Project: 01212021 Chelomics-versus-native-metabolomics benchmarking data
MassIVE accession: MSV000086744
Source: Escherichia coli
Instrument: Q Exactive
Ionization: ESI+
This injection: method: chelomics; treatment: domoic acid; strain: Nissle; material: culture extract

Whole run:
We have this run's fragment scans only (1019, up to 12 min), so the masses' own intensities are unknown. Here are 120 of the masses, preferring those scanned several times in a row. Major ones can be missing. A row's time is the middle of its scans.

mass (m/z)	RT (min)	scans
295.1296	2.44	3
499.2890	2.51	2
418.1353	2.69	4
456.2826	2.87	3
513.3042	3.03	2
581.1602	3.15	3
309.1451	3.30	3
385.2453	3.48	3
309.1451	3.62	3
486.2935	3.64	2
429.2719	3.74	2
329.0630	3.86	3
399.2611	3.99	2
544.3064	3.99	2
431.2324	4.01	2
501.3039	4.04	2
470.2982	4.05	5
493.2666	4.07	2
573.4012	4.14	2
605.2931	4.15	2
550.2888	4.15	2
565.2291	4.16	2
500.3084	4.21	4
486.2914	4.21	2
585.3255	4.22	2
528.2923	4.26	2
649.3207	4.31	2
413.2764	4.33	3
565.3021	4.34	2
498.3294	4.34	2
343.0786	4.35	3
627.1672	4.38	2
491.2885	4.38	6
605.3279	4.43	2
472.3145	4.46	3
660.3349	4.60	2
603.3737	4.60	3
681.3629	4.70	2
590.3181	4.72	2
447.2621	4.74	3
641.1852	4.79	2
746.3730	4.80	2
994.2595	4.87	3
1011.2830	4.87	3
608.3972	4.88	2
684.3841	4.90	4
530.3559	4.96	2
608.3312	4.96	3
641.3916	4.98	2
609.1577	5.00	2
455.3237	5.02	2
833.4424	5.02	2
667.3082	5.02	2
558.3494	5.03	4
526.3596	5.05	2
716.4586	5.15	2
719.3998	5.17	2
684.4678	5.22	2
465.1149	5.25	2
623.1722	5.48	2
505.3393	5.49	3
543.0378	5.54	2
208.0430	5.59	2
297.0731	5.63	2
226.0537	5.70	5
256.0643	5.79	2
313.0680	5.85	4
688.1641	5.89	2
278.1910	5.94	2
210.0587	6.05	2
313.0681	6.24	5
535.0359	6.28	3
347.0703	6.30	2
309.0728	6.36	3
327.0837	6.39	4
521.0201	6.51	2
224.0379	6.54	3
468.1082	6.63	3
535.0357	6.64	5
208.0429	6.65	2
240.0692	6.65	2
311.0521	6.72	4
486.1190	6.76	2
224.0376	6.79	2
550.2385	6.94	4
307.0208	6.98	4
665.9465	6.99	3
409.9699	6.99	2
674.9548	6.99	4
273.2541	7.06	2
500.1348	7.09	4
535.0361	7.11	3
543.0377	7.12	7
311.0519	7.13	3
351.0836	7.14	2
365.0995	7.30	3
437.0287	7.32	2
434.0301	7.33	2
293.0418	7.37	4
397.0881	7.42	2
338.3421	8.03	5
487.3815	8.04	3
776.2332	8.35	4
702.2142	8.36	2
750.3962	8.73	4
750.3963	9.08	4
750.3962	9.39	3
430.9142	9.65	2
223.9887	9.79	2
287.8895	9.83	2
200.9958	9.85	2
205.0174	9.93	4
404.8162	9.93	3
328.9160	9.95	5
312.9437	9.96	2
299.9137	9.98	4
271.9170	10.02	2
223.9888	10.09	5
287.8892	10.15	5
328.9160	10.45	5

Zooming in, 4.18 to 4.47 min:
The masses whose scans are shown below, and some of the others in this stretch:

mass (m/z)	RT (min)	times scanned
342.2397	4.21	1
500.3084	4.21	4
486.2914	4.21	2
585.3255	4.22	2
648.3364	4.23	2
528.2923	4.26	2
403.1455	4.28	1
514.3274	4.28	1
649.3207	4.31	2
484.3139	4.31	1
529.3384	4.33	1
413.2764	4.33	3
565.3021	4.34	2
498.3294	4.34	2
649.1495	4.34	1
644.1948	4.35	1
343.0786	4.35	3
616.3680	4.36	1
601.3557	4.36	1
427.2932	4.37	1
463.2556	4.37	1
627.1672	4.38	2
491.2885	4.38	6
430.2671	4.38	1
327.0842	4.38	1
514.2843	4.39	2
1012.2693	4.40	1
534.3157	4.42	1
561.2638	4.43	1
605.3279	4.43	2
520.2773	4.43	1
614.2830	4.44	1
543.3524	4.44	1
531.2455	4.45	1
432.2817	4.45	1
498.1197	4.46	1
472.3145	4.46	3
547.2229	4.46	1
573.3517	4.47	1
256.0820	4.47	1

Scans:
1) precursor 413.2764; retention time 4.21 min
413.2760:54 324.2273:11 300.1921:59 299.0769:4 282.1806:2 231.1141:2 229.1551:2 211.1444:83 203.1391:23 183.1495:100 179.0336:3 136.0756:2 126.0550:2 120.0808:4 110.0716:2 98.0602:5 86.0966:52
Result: C20H37N4O5+; most likely C20H36N4O5 as [M+H]+. No structure assigned. Estimated probability 1.00. Class: Polypeptides.
Assigned peaks: m/z 86.0966 C5H12N+; m/z 98.0602 C5H8NO+; m/z 183.1495 C10H19N2O+; m/z 203.1391 C9H19N2O3+; m/z 211.1444 C11H19N2O2+; m/z 300.1921 C14H26N3O4+ loss of C6H11NO; m/z 324.2273 C17H30N3O3+ loss of C3H7NO2; m/z 413.2760 C20H37N4O5+ (precursor)

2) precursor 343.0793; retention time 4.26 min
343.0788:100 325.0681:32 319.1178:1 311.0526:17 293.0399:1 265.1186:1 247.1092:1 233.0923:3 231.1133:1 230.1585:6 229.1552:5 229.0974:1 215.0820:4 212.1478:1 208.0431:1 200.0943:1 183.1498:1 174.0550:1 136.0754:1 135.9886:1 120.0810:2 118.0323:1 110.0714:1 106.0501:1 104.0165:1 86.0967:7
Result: C14H19N2O4S2+; most likely C14H18N2O4S2 as [M+H]+. No structure assigned. Estimated probability 0.71.
Assigned peaks: m/z 86.0967 C5H12N+; m/z 120.0810 C8H10N+; m/z 215.0820 C12H11N2O2+; m/z 233.0923 C12H13N2O3+ loss of C2H6OS2; m/z 311.0526 C13H15N2O3S2+ loss of CH4O; m/z 325.0681 C14H17N2O3S2+ loss of H2O; m/z 343.0788 C14H19N2O4S2+ (precursor)

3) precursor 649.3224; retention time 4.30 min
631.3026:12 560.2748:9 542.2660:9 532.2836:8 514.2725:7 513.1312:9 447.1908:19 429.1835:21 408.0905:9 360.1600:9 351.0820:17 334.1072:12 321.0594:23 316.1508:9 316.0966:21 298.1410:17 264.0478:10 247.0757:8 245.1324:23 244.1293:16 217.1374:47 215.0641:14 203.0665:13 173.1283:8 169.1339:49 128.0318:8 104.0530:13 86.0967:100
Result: Fragments with one fitting formula: 169.1339 C9H17N2O+, 86.0967 C5H12N+.

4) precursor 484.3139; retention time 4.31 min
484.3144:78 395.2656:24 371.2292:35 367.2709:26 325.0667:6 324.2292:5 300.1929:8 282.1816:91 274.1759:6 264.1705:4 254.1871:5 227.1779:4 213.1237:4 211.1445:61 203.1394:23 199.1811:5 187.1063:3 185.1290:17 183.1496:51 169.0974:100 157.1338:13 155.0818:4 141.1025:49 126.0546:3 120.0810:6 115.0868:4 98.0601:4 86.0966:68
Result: C23H42N5O6+; most likely C23H41N5O6 as [M+H]+. No structure assigned. Estimated probability 0.96. Class: Polypeptides.
Chance of each structure for C23H41N5O6 [M+H]+: 9% CCC(C)C(N)C(=O)N1CCCC1C(=O)NC(C)C(=O)NC(C(=O)NC(C)C(=O)O)C(C)CC (in silico); 3% CCC(C)C(NC(=O)C(C)NC(=O)C1CCCN1C(=O)C(N)CC(C)C)C(=O)NC(C)C(=O)O (in silico); 88% not listed
Assigned peaks: m/z 86.0966 C5H12N+; m/z 120.0810 C8H10N+; m/z 141.1025 C7H13N2O+; m/z 157.1338 C8H17N2O+; m/z 169.0974 C8H13N2O2+; m/z 183.1496 C10H19N2O+; m/z 185.1290 C9H17N2O2+; m/z 199.1811 C11H23N2O+; m/z 203.1394 C9H19N2O3+; m/z 211.1445 C11H19N2O2+; m/z 213.1237 C10H17N2O3+; m/z 254.1871 C13H24N3O2+; m/z 264.1705 C14H22N3O2+; m/z 274.1759 C12H24N3O4+; m/z 282.1816 C14H24N3O3+; m/z 300.1929 C14H26N3O4+ loss of C9H16N2O2; m/z 324.2292 C17H30N3O3+ loss of C6H12N2O3; m/z 367.2709 C19H35N4O3+ loss of C4H7NO3; m/z 371.2292 C17H31N4O5+ loss of C6H11NO; m/z 395.2656 C20H35N4O4+ loss of C3H7NO2; m/z 484.3144 C23H42N5O6+ (precursor)

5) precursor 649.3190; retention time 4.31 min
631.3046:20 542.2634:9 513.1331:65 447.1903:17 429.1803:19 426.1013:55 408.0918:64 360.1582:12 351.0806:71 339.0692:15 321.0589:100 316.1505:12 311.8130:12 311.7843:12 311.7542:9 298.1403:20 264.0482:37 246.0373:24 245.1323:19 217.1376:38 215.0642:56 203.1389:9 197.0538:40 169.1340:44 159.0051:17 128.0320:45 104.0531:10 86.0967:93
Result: Fragments with one fitting formula: 169.1340 C9H17N2O+, 86.0967 C5H12N+.

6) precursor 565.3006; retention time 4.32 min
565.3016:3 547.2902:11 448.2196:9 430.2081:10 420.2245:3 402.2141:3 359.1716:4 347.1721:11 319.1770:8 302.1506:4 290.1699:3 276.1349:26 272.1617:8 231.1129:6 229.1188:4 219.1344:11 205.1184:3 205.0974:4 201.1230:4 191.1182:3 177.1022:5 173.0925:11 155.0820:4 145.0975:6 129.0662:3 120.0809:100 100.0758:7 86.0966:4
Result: Tentative composition C26H41N6O8+. Estimated probability 0.68.
Assigned peaks: m/z 100.0758 C5H10NO+; m/z 120.0809 C8H10N+; m/z 145.0975 C6H13N2O2+; m/z 173.0925 C7H13N2O3+; m/z 177.1022 C10H13N2O+; m/z 219.1344 C9H19N2O4+; m/z 229.1188 C10H17N2O4+; m/z 231.1129 C13H15N2O2+; m/z 272.1617 C12H22N3O4+; m/z 276.1349 C14H18N3O3+; m/z 302.1506 C16H20N3O3+; m/z 347.1721 C17H23N4O4+; m/z 430.2081 C21H28N5O5+ loss of C5H13NO3; m/z 448.2196 C21H30N5O6+ loss of C5H11NO2; m/z 547.2902 C26H39N6O7+ loss of H2O; m/z 565.3016 C26H41N6O8+ (precursor)

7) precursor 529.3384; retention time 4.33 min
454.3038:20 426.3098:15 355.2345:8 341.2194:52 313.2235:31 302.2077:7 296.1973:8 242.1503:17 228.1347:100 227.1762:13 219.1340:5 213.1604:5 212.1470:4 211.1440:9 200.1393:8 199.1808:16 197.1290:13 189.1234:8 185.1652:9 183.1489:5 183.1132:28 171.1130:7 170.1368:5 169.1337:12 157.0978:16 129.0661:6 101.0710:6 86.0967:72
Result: Fragments with one fitting formula: 171.1130 C8H15N2O2+, 169.1337 C9H17N2O+, 157.0978 C7H13N2O2+, 129.0661 C5H9N2O2+, 101.0710 C4H9N2O+, 86.0967 C5H12N+.

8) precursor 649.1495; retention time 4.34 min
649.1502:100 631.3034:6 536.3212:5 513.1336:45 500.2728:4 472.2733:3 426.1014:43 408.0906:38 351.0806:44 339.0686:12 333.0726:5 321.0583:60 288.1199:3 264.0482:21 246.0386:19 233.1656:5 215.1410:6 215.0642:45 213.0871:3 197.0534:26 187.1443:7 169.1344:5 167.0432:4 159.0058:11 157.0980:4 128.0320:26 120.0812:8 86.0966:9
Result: C26H30N2NaO16+; most likely C26H30N2O16 as [M+Na]+. No structure assigned. Estimated probability 0.98.
Chance of each structure for C26H30N2O16 [M+Na]+: 10% O=C(NC(COC(=O)C(CO)NC(=O)c1cc(C2OC(CO)C(O)C(O)C2O)cc(O)c1O)C(=O)O)c1cccc(O)c1O; 7% O=C(NC(COC(=O)C(CO)NC(=O)c1cccc(O)c1O)C(=O)O)c1cc(C2OC(CO)C(O)C(O)C2O)cc(O)c1O; 83% not listed
Assigned peaks: m/z 86.0966 C5H12N+; m/z 120.0812 C8H10N+; m/z 128.0320 C3H7NNaO3+; m/z 159.0058 C7H4NaO3+; m/z 167.0432 C5H8N2NaO3+; m/z 169.1344 C9H17N2O+; m/z 187.1443 C9H19N2O2+; m/z 197.0534 C6H10N2NaO4+; m/z 213.0871 C9H13N2O4+; m/z 215.0642 C6H12N2NaO5+; m/z 215.1410 C13H20NaO+; m/z 233.1656 C14H21N2O+; m/z 246.0386 C10H9NNaO5+; m/z 264.0482 C10H11NNaO6+; m/z 288.1199 C14H19NNaO4+; m/z 351.0806 C13H16N2NaO8+; m/z 408.0906 C16H19NNaO10+; m/z 426.1014 C16H21NNaO11+; m/z 649.1502 C26H30N2NaO16+ (precursor)

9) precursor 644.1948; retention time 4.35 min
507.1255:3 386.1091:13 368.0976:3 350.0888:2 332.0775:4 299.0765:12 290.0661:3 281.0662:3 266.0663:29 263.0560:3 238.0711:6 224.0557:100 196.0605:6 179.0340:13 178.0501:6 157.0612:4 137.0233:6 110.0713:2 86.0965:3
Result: Comes out with scan 8, and the two masses fit one molecule, C26H30N2O16, as [M+Na]+ there and [M+NH4]+ here. So this ion is probably C26H34N3O16+.
Chance of each structure for C26H30N2O16 [M+NH4]+: 10% O=C(NC(COC(=O)C(CO)NC(=O)c1cccc(O)c1O)C(=O)O)c1cc(C2OC(CO)C(O)C(O)C2O)cc(O)c1O; 5% O=C(NC(COC(=O)C(CO)NC(=O)c1cc(C2OC(CO)C(O)C(O)C2O)cc(O)c1O)C(=O)O)c1cccc(O)c1O; 85% not listed
Assigned peaks: m/z 137.0233 C7H5O3+; m/z 157.0612 C6H9N2O3+; m/z 178.0501 C9H8NO3+; m/z 179.0340 C9H7O4+; m/z 196.0605 C9H10NO4+; m/z 224.0557 C10H10NO5+; m/z 238.0711 C11H12NO5+; m/z 266.0663 C12H12NO6+; m/z 299.0765 C13H15O8+; m/z 332.0775 C16H14NO7+; m/z 386.1091 C16H20NO10+

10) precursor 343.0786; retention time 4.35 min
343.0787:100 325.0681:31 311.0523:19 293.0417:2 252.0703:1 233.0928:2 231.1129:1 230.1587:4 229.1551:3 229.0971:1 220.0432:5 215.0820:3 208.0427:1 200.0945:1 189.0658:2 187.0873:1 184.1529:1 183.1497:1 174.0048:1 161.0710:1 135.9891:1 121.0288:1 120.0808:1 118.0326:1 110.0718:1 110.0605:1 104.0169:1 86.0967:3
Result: C14H19N2O4S2+; most likely C14H18N2O4S2 as [M+H]+. No structure assigned. Estimated probability 0.71.
Assigned peaks: m/z 86.0967 C5H12N+; m/z 189.0658 C10H9N2O2+ loss of C4H10O2S2; m/z 215.0820 C12H11N2O2+; m/z 220.0432 C11H10NO2S+ loss of C3H9NO2S; m/z 233.0928 C12H13N2O3+ loss of C2H6OS2; m/z 293.0417 C13H13N2O2S2+; m/z 311.0523 C13H15N2O3S2+ loss of CH4O; m/z 325.0681 C14H17N2O3S2+ loss of H2O; m/z 343.0787 C14H19N2O4S2+ (precursor)

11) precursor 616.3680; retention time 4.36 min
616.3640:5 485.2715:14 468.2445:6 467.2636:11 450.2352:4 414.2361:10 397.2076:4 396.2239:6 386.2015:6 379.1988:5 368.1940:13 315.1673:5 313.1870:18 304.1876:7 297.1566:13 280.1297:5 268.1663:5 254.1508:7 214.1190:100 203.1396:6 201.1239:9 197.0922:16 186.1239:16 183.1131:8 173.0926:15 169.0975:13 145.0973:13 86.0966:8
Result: C27H50N7O9+; most likely C27H49N7O9 as [M+H]+. No structure assigned. Estimated probability 0.99.
Assigned peaks: m/z 86.0966 C5H12N+; m/z 145.0973 C6H13N2O2+; m/z 169.0975 C8H13N2O2+; m/z 173.0926 C7H13N2O3+; m/z 183.1131 C9H15N2O2+; m/z 186.1239 C8H16N3O2+; m/z 197.0922 C9H13N2O3+; m/z 201.1239 C9H17N2O3+; m/z 203.1396 C9H19N2O3+; m/z 214.1190 C9H16N3O3+; m/z 254.1508 C12H20N3O3+; m/z 268.1663 C13H22N3O3+; m/z 297.1566 C13H21N4O4+; m/z 315.1673 C13H23N4O5+; m/z 368.1940 C16H26N5O5+; m/z 379.1988 C18H27N4O5+; m/z 397.2076 C18H29N4O6+; m/z 414.2361 C18H32N5O6+; m/z 468.2445 C21H34N5O7+ loss of C6H16N2O2; m/z 485.2715 C21H37N6O7+ loss of C6H13NO2; m/z 616.3640 C27H50N7O9+ (precursor)

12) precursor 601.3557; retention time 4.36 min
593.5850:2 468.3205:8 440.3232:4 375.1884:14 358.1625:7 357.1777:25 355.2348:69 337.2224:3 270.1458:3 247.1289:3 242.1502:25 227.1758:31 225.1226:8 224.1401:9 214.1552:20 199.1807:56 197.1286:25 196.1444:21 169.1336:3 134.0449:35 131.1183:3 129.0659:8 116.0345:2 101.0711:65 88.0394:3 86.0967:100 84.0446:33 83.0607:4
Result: [M+H]+ of C27H48N6O9; a weak lead is CCC(C)C(NC(=O)C(CC(=O)O)NC(=O)C(CCC(N)=O)NC(=O)C(CC(C)C)NC(=O)C(N)CC(C)C)C(=O)O or something close to it. Estimated probability 0.51.
Assigned peaks: m/z 84.0446 C4H6NO+; m/z 86.0967 C5H12N+; m/z 101.0711 C4H9N2O+; m/z 129.0659 C5H9N2O2+; m/z 134.0449 C4H8NO4+; m/z 196.1444 C10H18N3O+; m/z 197.1286 C10H17N2O2+; m/z 199.1807 C11H23N2O+; m/z 214.1552 C10H20N3O2+; m/z 224.1401 C11H18N3O2+; m/z 227.1758 C12H23N2O2+; m/z 242.1502 C11H20N3O3+; m/z 355.2348 C17H31N4O4+; m/z 357.1777 C15H25N4O6+; m/z 375.1884 C15H27N4O7+

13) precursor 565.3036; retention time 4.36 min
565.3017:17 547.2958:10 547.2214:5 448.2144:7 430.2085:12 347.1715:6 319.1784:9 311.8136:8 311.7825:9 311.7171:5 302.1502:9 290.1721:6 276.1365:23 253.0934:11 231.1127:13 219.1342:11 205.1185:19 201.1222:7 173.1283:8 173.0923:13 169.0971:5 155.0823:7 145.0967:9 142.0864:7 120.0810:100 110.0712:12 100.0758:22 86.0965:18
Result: Fragments with one fitting formula: 173.0923 C7H13N2O3+, 155.0823 C7H11N2O2+, 145.0967 C6H13N2O2+, 142.0864 C7H12NO2+, 120.0810 C8H10N+, 110.0712 C5H8N3+, 100.0758 C5H10NO+, 86.0965 C5H12N+. Candidate ion formulas, none certain: C31H41N4O6+ 0.11.

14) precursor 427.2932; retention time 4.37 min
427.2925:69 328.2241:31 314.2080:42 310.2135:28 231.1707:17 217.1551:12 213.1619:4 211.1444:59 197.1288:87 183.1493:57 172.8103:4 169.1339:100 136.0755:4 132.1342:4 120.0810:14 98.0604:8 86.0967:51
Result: C21H39N4O5+; most likely C21H38N4O5 as [M+H]+. No structure assigned. Estimated probability 1.00. Class: Polypeptides.
Chance of each structure for C21H38N4O5 [M+H]+: 8% CCC(C)C(N)C(=O)N1CCCC1C(=O)NC(C(=O)NC(C(=O)O)C(C)C)C(C)C (in silico); 7% CC(C)CC(N)C(=O)N1CCCC1C(=O)NC(C(=O)NC(C(=O)O)C(C)C)C(C)C (in silico); 85% not listed
Assigned peaks: m/z 86.0967 C5H12N+; m/z 98.0604 C5H8NO+; m/z 120.0810 C8H10N+; m/z 169.1339 C9H17N2O+; m/z 183.1493 C10H19N2O+; m/z 197.1288 C10H17N2O2+; m/z 211.1444 C11H19N2O2+; m/z 217.1551 C10H21N2O3+; m/z 231.1707 C11H23N2O3+ loss of C10H16N2O2; m/z 310.2135 C16H28N3O3+ loss of C5H11NO2; m/z 314.2080 C15H28N3O4+ loss of C6H11NO; m/z 328.2241 C16H30N3O4+ loss of C5H9NO; m/z 427.2925 C21H39N4O5+ (precursor)

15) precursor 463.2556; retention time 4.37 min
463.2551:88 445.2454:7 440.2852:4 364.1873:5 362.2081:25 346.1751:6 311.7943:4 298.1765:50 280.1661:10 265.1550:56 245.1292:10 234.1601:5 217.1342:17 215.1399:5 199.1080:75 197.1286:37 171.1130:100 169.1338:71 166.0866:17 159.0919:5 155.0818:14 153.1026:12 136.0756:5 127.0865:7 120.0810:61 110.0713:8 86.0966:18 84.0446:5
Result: C23H35N4O6+; most likely C23H34N4O6 as [M+H]+. No structure assigned. Estimated probability 1.00. Class: Polypeptides.
Chance of each structure for C23H34N4O6 [M+H]+: 6% CC(C)C(NC(=O)C1CCCN1C(=O)C(N)C(C)O)C(=O)NC(Cc1ccccc1)C(=O)O (in silico); 5% CC(C)C(NC(=O)C(Cc1ccccc1)NC(=O)C1CCCN1C(=O)C(N)C(C)O)C(=O)O (in silico); 89% not listed
Assigned peaks: m/z 84.0446 C4H6NO+; m/z 86.0966 C5H12N+; m/z 110.0713 C5H8N3+; m/z 120.0810 C8H10N+; m/z 127.0865 C6H11N2O+; m/z 136.0756 C8H10NO+; m/z 153.1026 C8H13N2O+; m/z 155.0818 C7H11N2O2+; m/z 159.0919 C10H11N2+; m/z 166.0866 C9H12NO2+; m/z 169.1338 C9H17N2O+; m/z 171.1130 C8H15N2O2+; m/z 197.1286 C10H17N2O2+; m/z 199.1080 C9H15N2O3+; m/z 215.1399 C10H19N2O3+; m/z 217.1342 C13H17N2O+; m/z 234.1601 C13H20N3O+; m/z 245.1292 C14H17N2O2+; m/z 265.1550 C14H21N2O3+ loss of C9H14N2O3; m/z 280.1661 C14H22N3O3+ loss of C9H13NO3; m/z 298.1765 C14H24N3O4+ loss of C9H11NO2; m/z 346.1751 C18H24N3O4+ loss of C5H11NO2; m/z 362.2081 C19H28N3O4+ loss of C4H7NO2; m/z 364.1873 C18H26N3O5+ loss of C5H9NO; m/z 445.2454 C23H33N4O5+ loss of H2O; m/z 463.2551 C23H35N4O6+ (precursor)

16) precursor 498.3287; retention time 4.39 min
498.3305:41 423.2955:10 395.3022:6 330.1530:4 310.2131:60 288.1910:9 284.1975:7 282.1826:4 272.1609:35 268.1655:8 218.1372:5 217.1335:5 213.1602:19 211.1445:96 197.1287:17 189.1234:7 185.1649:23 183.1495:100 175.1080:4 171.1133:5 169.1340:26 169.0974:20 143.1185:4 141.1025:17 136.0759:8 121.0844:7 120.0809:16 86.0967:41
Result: C24H44N5O6+; most likely C24H43N5O6 as [M+H]+. No structure assigned. Estimated probability 0.97. Class: Polypeptides.
Assigned peaks: m/z 86.0967 C5H12N+; m/z 120.0809 C8H10N+; m/z 136.0759 C8H10NO+; m/z 141.1025 C7H13N2O+; m/z 143.1185 C7H15N2O+; m/z 169.0974 C8H13N2O2+; m/z 169.1340 C9H17N2O+; m/z 171.1133 C8H15N2O2+; m/z 175.1080 C7H15N2O3+; m/z 183.1495 C10H19N2O+; m/z 185.1649 C10H21N2O+; m/z 189.1234 C8H17N2O3+; m/z 197.1287 C10H17N2O2+; m/z 211.1445 C11H19N2O2+; m/z 213.1602 C11H21N2O2+; m/z 217.1335 C13H17N2O+; m/z 268.1655 C13H22N3O3+; m/z 272.1609 C12H22N3O4+; m/z 284.1975 C14H26N3O3+; m/z 288.1910 C13H26N3O4+; m/z 310.2131 C16H28N3O3+ loss of C8H16N2O3; m/z 395.3022 C21H39N4O3+ loss of C3H5NO3; m/z 423.2955 C22H39N4O4+ loss of C2H5NO2; m/z 498.3305 C24H44N5O6+ (precursor)

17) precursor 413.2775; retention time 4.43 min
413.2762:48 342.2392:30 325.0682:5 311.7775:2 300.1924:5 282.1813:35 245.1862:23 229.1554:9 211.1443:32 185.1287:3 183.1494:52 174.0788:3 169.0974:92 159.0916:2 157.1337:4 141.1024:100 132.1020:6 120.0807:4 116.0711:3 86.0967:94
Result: C20H37N4O5+; most likely C20H36N4O5 as [M+H]+. No structure assigned. Estimated probability 0.99. Class: Polypeptides.
Assigned peaks: m/z 86.0967 C5H12N+; m/z 132.1020 C6H14NO2+; m/z 141.1024 C7H13N2O+; m/z 157.1337 C8H17N2O+; m/z 169.0974 C8H13N2O2+; m/z 183.1494 C10H19N2O+; m/z 211.1443 C11H19N2O2+; m/z 229.1554 C11H21N2O3+ loss of C9H16N2O2; m/z 245.1862 C12H25N2O3+ loss of C8H12N2O2; m/z 282.1813 C14H24N3O3+ loss of C6H13NO2; m/z 300.1924 C14H26N3O4+ loss of C6H11NO; m/z 342.2392 C17H32N3O4+ loss of C3H5NO; m/z 413.2762 C20H37N4O5+ (precursor)

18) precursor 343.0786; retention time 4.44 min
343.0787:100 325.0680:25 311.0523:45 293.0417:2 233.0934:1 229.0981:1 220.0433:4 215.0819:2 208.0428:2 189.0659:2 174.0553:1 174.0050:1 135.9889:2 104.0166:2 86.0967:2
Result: C14H19N2O4S2+; most likely C14H18N2O4S2 as [M+H]+. No structure assigned. Estimated probability 0.73.
Assigned peaks: m/z 104.0166 C3H6NOS+; m/z 135.9889 C3H6NOS2+; m/z 208.0428 C10H10NO2S+ loss of C4H9NO2S; m/z 220.0433 C11H10NO2S+ loss of C3H9NO2S; m/z 293.0417 C13H13N2O2S2+; m/z 311.0523 C13H15N2O3S2+ loss of CH4O; m/z 325.0680 C14H17N2O3S2+ loss of H2O; m/z 343.0787 C14H19N2O4S2+ (precursor)

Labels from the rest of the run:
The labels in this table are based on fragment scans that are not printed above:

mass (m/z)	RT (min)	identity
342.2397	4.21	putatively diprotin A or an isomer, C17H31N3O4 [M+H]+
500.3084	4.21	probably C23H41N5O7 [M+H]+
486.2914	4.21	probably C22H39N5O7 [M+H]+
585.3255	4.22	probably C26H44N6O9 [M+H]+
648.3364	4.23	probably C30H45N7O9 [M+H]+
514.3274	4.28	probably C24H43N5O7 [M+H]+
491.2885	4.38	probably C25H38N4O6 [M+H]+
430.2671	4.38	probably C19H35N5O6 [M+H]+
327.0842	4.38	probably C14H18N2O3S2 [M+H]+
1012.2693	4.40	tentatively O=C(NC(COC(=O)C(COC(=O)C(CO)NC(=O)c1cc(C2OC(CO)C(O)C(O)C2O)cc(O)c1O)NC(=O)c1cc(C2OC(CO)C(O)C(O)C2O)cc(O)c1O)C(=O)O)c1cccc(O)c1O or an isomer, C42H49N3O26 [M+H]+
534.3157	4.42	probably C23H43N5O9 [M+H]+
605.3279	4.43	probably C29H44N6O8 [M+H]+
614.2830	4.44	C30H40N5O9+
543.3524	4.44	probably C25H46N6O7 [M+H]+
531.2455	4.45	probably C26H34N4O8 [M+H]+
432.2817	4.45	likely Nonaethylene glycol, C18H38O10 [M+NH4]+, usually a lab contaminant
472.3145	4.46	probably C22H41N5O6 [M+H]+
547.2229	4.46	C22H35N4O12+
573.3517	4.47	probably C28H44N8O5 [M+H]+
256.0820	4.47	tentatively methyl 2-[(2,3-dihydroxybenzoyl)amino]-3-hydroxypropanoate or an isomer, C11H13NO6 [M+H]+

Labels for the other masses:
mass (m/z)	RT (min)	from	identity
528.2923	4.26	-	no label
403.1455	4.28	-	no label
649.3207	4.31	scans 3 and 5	no label
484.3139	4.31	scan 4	probably C23H41N5O6 [M+H]+
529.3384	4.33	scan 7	no label
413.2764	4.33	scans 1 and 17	probably C20H36N4O5 [M+H]+
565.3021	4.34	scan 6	tentatively C26H41N6O8+
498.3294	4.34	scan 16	probably C24H43N5O6 [M+H]+
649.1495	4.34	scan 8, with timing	probably [M+Na]+ of the molecule that gives 644.1948 (C26H30N2O16)
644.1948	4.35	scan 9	probably C26H30N2O16 [M+NH4]+
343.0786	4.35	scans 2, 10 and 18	probably C14H18N2O4S2 [M+H]+
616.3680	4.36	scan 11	probably C27H49N7O9 [M+H]+
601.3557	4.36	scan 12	tentatively CCC(C)C(NC(=O)C(CC(=O)O)NC(=O)C(CCC(N)=O)NC(=O)C(CC(C)C)NC(=O)C(N)CC(C)C)C(=O)O or an isomer, C27H48N6O9 [M+H]+
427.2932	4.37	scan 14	probably C21H38N4O5 [M+H]+
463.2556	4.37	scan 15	probably C23H34N4O6 [M+H]+
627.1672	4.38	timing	probably [M+H]+ of the molecule that gives 644.1948 (C26H30N2O16)
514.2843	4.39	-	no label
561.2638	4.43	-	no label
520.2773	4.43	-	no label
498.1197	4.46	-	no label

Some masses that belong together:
- At 4.35 min, 3 masses probably come from one molecule, C26H30N2O16: 644.1948 [M+NH4]+, 627.1672 [M+H]+ and 649.1495 [M+Na]+.